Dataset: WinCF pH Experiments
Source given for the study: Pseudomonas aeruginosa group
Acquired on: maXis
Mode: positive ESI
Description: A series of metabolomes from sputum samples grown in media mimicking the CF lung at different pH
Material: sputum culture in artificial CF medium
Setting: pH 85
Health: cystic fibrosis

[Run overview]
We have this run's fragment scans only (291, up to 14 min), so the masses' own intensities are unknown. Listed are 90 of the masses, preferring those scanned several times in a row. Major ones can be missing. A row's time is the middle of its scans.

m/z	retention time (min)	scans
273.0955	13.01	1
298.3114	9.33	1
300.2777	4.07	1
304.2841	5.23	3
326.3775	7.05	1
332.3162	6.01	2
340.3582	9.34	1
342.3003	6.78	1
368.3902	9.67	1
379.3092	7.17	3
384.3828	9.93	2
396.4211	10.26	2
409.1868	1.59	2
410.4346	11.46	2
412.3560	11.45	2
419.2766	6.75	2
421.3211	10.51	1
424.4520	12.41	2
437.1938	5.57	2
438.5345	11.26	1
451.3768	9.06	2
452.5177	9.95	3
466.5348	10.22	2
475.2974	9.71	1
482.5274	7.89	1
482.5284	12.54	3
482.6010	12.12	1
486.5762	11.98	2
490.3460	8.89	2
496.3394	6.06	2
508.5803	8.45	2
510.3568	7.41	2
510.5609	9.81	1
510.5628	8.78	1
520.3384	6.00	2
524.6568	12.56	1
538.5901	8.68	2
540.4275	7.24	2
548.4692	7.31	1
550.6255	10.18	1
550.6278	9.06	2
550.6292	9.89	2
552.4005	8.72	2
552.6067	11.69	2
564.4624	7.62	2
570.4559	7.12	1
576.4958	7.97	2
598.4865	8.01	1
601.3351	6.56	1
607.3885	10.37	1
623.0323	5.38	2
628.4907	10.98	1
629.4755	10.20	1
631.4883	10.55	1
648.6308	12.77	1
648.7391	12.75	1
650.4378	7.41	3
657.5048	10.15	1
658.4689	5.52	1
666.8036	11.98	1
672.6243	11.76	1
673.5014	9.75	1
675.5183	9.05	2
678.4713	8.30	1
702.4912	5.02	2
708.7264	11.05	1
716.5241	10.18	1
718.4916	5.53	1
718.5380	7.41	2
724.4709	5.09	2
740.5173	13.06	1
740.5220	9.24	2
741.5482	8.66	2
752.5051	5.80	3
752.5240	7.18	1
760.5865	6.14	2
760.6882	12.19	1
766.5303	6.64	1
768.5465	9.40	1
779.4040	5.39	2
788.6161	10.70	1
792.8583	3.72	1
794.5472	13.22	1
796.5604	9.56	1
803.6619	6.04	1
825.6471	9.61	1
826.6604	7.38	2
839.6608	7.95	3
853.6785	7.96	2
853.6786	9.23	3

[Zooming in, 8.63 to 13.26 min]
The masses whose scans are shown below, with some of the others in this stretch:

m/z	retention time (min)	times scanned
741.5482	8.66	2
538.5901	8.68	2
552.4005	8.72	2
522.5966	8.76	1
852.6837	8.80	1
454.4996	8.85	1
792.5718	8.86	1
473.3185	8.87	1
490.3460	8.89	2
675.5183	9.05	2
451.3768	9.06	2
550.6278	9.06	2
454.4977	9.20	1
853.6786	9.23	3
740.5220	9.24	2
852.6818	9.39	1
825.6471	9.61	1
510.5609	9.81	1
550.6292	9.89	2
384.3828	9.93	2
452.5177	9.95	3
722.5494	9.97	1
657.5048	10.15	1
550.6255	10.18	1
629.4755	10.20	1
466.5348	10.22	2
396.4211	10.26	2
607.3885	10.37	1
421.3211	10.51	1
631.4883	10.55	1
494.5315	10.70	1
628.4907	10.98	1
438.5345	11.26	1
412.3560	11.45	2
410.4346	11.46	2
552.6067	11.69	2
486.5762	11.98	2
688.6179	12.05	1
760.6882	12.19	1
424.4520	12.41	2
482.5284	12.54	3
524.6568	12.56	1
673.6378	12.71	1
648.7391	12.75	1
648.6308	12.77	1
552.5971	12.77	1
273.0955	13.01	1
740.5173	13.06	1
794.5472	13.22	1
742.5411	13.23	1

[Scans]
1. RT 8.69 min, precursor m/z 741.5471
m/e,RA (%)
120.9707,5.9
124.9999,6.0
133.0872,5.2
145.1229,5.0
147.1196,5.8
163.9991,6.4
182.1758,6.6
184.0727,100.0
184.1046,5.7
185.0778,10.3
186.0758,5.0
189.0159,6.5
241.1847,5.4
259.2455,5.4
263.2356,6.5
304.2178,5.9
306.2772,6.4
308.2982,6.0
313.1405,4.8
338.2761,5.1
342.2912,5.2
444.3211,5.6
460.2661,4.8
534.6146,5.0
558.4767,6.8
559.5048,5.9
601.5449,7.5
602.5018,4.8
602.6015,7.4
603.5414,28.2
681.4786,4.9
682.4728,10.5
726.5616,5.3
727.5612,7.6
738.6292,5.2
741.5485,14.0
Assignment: Mass differences fit C3H9N to 682.4728. Small ions: 145.1229 C8H17O2+.

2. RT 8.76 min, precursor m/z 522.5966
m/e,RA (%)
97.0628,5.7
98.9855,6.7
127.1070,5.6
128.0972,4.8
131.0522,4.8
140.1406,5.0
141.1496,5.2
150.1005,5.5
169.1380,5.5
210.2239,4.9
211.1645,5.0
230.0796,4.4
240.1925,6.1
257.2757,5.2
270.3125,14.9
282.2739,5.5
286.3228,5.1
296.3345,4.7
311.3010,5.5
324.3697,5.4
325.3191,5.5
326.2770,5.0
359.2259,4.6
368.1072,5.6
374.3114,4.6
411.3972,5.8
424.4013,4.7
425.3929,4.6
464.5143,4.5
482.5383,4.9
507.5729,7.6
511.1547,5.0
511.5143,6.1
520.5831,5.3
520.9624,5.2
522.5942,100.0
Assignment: Tentative composition C36H76N+.

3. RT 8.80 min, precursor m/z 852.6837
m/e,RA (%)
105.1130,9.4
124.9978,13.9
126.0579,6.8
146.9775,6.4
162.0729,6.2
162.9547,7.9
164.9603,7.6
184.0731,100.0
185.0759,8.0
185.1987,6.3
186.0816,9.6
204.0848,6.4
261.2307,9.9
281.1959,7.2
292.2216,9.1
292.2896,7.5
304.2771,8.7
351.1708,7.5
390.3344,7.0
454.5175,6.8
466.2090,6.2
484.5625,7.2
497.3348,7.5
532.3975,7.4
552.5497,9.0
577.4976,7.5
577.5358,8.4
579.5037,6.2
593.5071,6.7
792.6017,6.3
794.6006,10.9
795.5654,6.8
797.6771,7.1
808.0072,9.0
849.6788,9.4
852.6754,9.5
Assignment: Ion C50H95NO7P+, likely [M+H]+ of C50H94NO7P; structure open. Likely class: Glycerophospholipids.
Peak formulas, by exact mass:
  184.0731 C5H15NO4P+
  351.1708 C19H28O4P+
  390.3344 C25H44NO2+
  552.5497 C39H70N+
  593.5071 C37H70O3P+
  794.6006 C46H85NO7P+
  797.6771 C48H94O6P+
  852.6754 precursor

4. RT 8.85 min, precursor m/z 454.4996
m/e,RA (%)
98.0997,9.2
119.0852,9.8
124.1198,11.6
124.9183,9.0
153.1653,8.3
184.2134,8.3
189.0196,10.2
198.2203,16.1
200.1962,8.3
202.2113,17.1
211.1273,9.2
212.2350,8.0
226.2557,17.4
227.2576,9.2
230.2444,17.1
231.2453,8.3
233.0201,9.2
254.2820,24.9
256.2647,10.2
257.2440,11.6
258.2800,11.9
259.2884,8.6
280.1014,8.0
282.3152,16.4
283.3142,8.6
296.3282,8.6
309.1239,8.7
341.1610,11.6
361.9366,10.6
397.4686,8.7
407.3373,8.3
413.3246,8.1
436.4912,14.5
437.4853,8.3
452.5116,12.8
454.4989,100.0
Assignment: Tentative composition C30H64NO+. A better scan would help confirm this.

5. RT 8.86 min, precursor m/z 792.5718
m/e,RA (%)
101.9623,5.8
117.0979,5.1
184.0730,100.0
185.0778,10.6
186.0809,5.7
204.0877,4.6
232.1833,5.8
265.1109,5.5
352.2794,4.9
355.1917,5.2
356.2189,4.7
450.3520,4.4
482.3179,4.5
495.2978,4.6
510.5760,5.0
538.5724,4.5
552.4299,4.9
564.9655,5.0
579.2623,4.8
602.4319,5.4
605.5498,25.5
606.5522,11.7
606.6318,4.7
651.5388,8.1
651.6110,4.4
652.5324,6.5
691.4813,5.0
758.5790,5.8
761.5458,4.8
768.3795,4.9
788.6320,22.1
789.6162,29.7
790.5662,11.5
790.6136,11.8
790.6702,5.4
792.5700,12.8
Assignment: A weak lead: PC 34:1;O2, C42H82NO10P, [M+H]+.
Peak formulas, by exact mass:
  184.0730 C5H15NO4P+
  204.0877 C8H14NO5+
  355.1917 C22H27O4+
  356.2189 C15H35NO6P+
  605.5498 C39H73O4+
  792.5700 precursor

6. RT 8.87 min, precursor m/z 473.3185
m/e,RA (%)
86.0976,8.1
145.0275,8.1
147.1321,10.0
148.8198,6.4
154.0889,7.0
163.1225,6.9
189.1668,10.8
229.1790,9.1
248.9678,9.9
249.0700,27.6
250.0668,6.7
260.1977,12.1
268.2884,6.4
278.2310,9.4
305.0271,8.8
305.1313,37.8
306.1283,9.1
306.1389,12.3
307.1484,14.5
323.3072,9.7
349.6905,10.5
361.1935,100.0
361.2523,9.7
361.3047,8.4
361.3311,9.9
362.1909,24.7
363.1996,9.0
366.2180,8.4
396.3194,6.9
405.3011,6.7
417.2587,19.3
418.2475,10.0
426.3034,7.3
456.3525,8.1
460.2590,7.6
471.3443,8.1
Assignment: Ion C29H46O3P+, likely [M+H]+ of C29H45O3P; structure open. A better scan would help confirm this.
Possible structures for C29H45O3P [M+H]+ (probability):
  CC(C)(C)c1ccc(OP(C)(=O)Oc2ccc(C(C)(C)C)cc2C(C)(C)C)c(C(C)(C)C)c1, p=0.20
  bis(2,4-ditert-butylphenyl) methyl phosphite, COP(Oc1ccc(C(C)(C)C)cc1C(C)(C)C)Oc1ccc(C(C)(C)C)cc1C(C)(C)C, p=0.11
  Cc1cc(C(C)(C)C)c(OP(O)Oc2ccc(C(C)(C)C)cc2C(C)(C)C)c(C(C)(C)C)c1, p=0.09
  other, p=0.60
Peak formulas, by exact mass:
  305.1313 C17H22O3P+
  306.1389 C17H23O3P+•
  361.1935 C21H30O3P+

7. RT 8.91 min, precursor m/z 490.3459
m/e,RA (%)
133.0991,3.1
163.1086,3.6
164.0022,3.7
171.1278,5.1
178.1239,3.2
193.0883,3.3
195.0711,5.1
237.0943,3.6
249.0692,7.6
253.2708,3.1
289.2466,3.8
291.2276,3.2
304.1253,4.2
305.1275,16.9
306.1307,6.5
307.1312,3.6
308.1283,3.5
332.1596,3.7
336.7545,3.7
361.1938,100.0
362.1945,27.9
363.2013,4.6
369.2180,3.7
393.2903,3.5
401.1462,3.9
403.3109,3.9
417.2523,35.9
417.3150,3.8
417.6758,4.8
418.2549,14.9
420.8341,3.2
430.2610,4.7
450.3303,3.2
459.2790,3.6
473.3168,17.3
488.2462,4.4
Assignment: Comes out with scan 6, and the two masses fit one molecule, C29H45O3P, as [M+H]+ there and [M+NH4]+ here. Going by this scan only: Tentative composition C31H44N3O2+. A better scan would help confirm this.

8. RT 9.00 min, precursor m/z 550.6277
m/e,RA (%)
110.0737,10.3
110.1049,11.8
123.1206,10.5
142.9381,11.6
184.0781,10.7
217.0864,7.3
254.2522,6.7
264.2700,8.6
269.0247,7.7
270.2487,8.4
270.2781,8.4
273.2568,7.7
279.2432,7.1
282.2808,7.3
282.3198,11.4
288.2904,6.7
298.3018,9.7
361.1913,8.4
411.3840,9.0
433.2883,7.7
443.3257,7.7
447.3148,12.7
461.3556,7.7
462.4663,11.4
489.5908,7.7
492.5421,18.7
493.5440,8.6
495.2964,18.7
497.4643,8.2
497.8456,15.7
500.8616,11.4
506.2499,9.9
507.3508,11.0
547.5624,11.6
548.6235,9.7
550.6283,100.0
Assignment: Tentative composition C38H80N+. Much of the strong signal is not assigned to this ion.

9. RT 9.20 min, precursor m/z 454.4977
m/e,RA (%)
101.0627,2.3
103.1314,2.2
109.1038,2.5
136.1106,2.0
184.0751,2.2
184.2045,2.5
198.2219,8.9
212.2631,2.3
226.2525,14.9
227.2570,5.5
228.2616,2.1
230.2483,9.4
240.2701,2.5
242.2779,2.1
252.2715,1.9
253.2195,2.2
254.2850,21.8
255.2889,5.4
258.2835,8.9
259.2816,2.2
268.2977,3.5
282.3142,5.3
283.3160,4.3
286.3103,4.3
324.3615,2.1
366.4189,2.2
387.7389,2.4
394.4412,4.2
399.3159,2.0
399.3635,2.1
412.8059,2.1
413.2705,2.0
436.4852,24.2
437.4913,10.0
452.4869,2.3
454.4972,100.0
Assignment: Ion C30H64NO+, likely [M+H]+ of C30H63NO; structure open. Likely class: Organonitrogen compounds.
Possible structures for C30H63NO [M+H]+ (probability):
  N-tetradecylhexadecan-1-amine oxide, CCCCCCCCCCCCCCCC[NH+]([O-])CCCCCCCCCCCCCC, p=0.27
  CCCCCCCCCCCCCCCCCC[NH+]([O-])CCCCCCCCCCCC (in silico), p=0.03
  other, p=0.70
Peak formulas, by exact mass:
  184.2045 C12H26N+
  198.2219 C13H28N+
  226.2525 C15H32N+
  230.2483 C14H32NO+
  254.2850 C17H36N+
  282.3142 C19H40N+
  286.3103 C18H40NO+
  324.3615 C22H46N+
  394.4412 C27H56N+
  436.4852 C30H62N+
  454.4972 precursor

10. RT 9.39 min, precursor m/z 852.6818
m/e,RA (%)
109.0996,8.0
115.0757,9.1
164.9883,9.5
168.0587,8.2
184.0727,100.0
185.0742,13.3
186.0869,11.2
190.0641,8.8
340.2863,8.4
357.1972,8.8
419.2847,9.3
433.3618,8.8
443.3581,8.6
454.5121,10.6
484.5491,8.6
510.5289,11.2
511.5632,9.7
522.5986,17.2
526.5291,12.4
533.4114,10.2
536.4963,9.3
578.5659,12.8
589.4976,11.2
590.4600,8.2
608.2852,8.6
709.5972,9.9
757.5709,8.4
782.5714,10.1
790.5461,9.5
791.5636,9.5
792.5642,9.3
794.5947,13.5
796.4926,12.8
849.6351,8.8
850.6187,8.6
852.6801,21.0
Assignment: ether phosphatidylcholine; PC O-42:4; C50H94NO7P; [M+H]+.
Peak formulas, by exact mass:
  115.0757 C6H11O2+
  184.0727 C5H15NO4P+
  190.0641 C14H8N+
  340.2863 C20H38NO3+
  522.5986 C36H76N+
  533.4114 C33H58O3P+
  578.5659 C41H72N+
  852.6801 precursor

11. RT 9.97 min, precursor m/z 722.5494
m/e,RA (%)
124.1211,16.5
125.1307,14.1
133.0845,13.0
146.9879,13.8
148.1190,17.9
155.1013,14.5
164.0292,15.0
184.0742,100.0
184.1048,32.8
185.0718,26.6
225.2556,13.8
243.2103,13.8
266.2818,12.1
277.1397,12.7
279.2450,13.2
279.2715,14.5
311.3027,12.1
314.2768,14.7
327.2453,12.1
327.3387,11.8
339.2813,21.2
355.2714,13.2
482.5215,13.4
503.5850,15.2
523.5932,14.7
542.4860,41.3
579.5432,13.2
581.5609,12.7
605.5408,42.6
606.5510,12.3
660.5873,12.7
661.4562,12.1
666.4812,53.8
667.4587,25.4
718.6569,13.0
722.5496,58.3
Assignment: A weak lead: LPC 34:4, C42H78NO7P, [M+H-H2O]+.

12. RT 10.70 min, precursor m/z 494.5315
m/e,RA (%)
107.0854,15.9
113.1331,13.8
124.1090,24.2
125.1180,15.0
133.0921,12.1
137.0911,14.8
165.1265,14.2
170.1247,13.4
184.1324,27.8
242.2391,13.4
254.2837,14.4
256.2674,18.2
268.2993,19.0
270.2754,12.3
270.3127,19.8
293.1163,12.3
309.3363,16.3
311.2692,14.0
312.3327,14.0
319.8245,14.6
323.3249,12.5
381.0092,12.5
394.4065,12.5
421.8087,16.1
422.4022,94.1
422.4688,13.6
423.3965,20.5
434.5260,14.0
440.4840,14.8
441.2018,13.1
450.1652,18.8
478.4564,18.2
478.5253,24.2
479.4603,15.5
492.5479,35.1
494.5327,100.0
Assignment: Small ions: 113.1331 C8H17+, 107.0854 C8H11+.

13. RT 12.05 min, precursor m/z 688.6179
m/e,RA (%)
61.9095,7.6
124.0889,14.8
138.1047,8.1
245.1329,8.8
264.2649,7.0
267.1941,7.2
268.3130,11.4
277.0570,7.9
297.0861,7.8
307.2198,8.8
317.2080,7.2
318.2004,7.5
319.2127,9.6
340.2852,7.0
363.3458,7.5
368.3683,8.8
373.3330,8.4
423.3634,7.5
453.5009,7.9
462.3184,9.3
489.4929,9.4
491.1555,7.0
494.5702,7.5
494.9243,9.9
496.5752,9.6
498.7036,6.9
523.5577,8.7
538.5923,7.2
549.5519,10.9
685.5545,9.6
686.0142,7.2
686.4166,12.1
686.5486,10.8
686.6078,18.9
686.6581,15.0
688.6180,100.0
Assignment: Tentative composition C42H83NNaO4+. This ion alone may not settle the call.

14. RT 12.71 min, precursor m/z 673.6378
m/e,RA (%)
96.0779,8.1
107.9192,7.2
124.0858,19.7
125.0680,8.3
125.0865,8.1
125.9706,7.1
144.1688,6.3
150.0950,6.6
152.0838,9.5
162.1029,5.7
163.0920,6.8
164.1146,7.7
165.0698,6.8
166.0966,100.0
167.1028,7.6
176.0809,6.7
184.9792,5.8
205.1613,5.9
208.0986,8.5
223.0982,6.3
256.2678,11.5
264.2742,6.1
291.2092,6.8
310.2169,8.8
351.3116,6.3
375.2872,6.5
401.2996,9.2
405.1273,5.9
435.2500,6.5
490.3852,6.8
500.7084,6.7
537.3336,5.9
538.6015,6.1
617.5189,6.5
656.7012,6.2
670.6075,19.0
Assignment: Small ions: 166.0966 C8H12N3O+.

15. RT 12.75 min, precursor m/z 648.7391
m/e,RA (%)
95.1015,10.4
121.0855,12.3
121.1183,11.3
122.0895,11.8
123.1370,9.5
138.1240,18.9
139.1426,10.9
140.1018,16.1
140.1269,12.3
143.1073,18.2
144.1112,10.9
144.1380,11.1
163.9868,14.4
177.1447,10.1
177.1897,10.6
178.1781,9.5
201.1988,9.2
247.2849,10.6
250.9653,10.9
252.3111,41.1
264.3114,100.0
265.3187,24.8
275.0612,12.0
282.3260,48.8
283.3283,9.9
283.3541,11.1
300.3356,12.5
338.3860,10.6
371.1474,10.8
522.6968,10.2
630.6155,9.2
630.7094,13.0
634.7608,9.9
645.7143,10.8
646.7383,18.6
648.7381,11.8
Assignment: Small ions: 143.1073 C8H15O2+, 121.0855 C5H13O3+.

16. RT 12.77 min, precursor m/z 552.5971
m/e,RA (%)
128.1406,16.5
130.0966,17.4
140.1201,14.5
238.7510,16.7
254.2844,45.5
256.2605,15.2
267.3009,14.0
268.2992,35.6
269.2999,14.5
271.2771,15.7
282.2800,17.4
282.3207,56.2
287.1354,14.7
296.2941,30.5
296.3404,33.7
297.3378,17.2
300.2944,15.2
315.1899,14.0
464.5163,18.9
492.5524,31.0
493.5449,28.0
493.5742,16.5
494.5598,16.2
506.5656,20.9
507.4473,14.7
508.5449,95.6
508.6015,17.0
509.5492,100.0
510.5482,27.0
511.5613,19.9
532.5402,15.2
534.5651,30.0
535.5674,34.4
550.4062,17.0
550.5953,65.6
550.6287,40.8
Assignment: Mass differences fit NH3 to 535.5674, C3H6 to 510.5482. Small ions: 130.0966 C5H12N3O+.

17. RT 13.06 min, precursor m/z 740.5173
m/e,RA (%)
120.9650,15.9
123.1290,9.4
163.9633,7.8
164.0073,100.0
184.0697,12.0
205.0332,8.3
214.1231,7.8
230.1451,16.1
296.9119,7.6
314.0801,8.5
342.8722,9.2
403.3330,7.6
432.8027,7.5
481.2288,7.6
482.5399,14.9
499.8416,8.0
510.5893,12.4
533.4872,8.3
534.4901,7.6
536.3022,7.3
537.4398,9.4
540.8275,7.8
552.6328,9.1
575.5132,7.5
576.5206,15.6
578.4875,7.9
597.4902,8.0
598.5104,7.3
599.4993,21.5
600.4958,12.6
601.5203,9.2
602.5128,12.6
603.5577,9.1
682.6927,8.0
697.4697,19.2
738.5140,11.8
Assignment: Tentative composition C39H76NNaO8P+. Likely class: Glycerophospholipids.
Peak formulas, by exact mass:
  164.0073 C2H8NNaO4P+
  214.1231 C14H16NO+
  537.4398 C31H63NaO3P+
  575.5132 C34H72O4P+
  599.4993 C37H68NaO4+

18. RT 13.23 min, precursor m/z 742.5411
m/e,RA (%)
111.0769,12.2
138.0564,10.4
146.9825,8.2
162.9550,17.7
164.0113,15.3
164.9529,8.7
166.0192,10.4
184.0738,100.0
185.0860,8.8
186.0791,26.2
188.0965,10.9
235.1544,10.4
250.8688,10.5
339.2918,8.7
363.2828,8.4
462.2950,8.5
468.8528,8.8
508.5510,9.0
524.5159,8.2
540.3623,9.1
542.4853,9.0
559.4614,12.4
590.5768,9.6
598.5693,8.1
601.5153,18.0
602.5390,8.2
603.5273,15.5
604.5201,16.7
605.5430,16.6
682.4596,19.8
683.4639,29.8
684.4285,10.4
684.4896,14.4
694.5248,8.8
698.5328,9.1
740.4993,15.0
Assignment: Tentative composition C41H77NO8P+.
Peak formulas, by exact mass:
  164.0113 C4H7NO4P+
  184.0738 C5H15NO4P+
  235.1544 C11H23O5+
  462.2950 C23H45NO6P+
  540.3623 C26H55NO8P+
  601.5153 C39H69O4+
  682.4596 C38H67O8P+•
  683.4639 C38H68O8P+

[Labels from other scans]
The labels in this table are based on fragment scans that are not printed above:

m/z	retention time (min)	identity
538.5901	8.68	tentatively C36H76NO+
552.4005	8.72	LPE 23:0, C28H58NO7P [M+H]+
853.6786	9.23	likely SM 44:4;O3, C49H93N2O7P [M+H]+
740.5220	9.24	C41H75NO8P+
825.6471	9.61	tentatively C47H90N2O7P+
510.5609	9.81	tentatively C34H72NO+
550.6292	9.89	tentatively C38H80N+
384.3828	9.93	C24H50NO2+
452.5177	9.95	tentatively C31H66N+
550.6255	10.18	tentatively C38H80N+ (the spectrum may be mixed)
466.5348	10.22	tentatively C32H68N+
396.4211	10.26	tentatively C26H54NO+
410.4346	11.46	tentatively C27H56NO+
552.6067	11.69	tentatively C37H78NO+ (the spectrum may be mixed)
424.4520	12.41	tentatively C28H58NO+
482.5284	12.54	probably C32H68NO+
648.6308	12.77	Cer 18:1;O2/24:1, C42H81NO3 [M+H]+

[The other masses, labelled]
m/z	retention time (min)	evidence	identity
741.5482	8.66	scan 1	unknown
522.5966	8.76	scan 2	tentatively C36H76N+
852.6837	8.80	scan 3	probably C50H94NO7P [M+H]+
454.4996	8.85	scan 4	tentatively C30H64NO+
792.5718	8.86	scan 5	tentatively PC 34:1;O2, C42H82NO10P [M+H]+
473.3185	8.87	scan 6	probably C29H45O3P [M+H]+
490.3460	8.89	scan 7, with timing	tentatively C31H44N3O2+, though it may just be [M+NH4]+ of the molecule that gives 473.3185 (C29H45O3P)
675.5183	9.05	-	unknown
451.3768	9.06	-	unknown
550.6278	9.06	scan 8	tentatively C38H80N+ (the spectrum may be mixed)
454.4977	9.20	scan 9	probably C30H63NO [M+H]+
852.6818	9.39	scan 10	PC O-42:4, C50H94NO7P [M+H]+
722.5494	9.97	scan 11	tentatively LPC 34:4, C42H78NO7P [M+H-H2O]+
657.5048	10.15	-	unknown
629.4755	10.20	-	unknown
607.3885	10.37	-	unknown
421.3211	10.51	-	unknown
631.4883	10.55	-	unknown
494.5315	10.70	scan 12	unknown
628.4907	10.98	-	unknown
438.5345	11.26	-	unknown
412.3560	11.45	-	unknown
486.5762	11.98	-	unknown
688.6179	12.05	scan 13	tentatively C42H83NNaO4+
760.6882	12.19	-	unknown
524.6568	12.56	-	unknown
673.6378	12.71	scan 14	unknown
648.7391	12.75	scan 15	unknown
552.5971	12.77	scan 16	unknown
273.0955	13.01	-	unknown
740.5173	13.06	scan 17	tentatively C39H76NNaO8P+
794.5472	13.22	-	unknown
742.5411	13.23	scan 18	tentatively C41H77NO8P+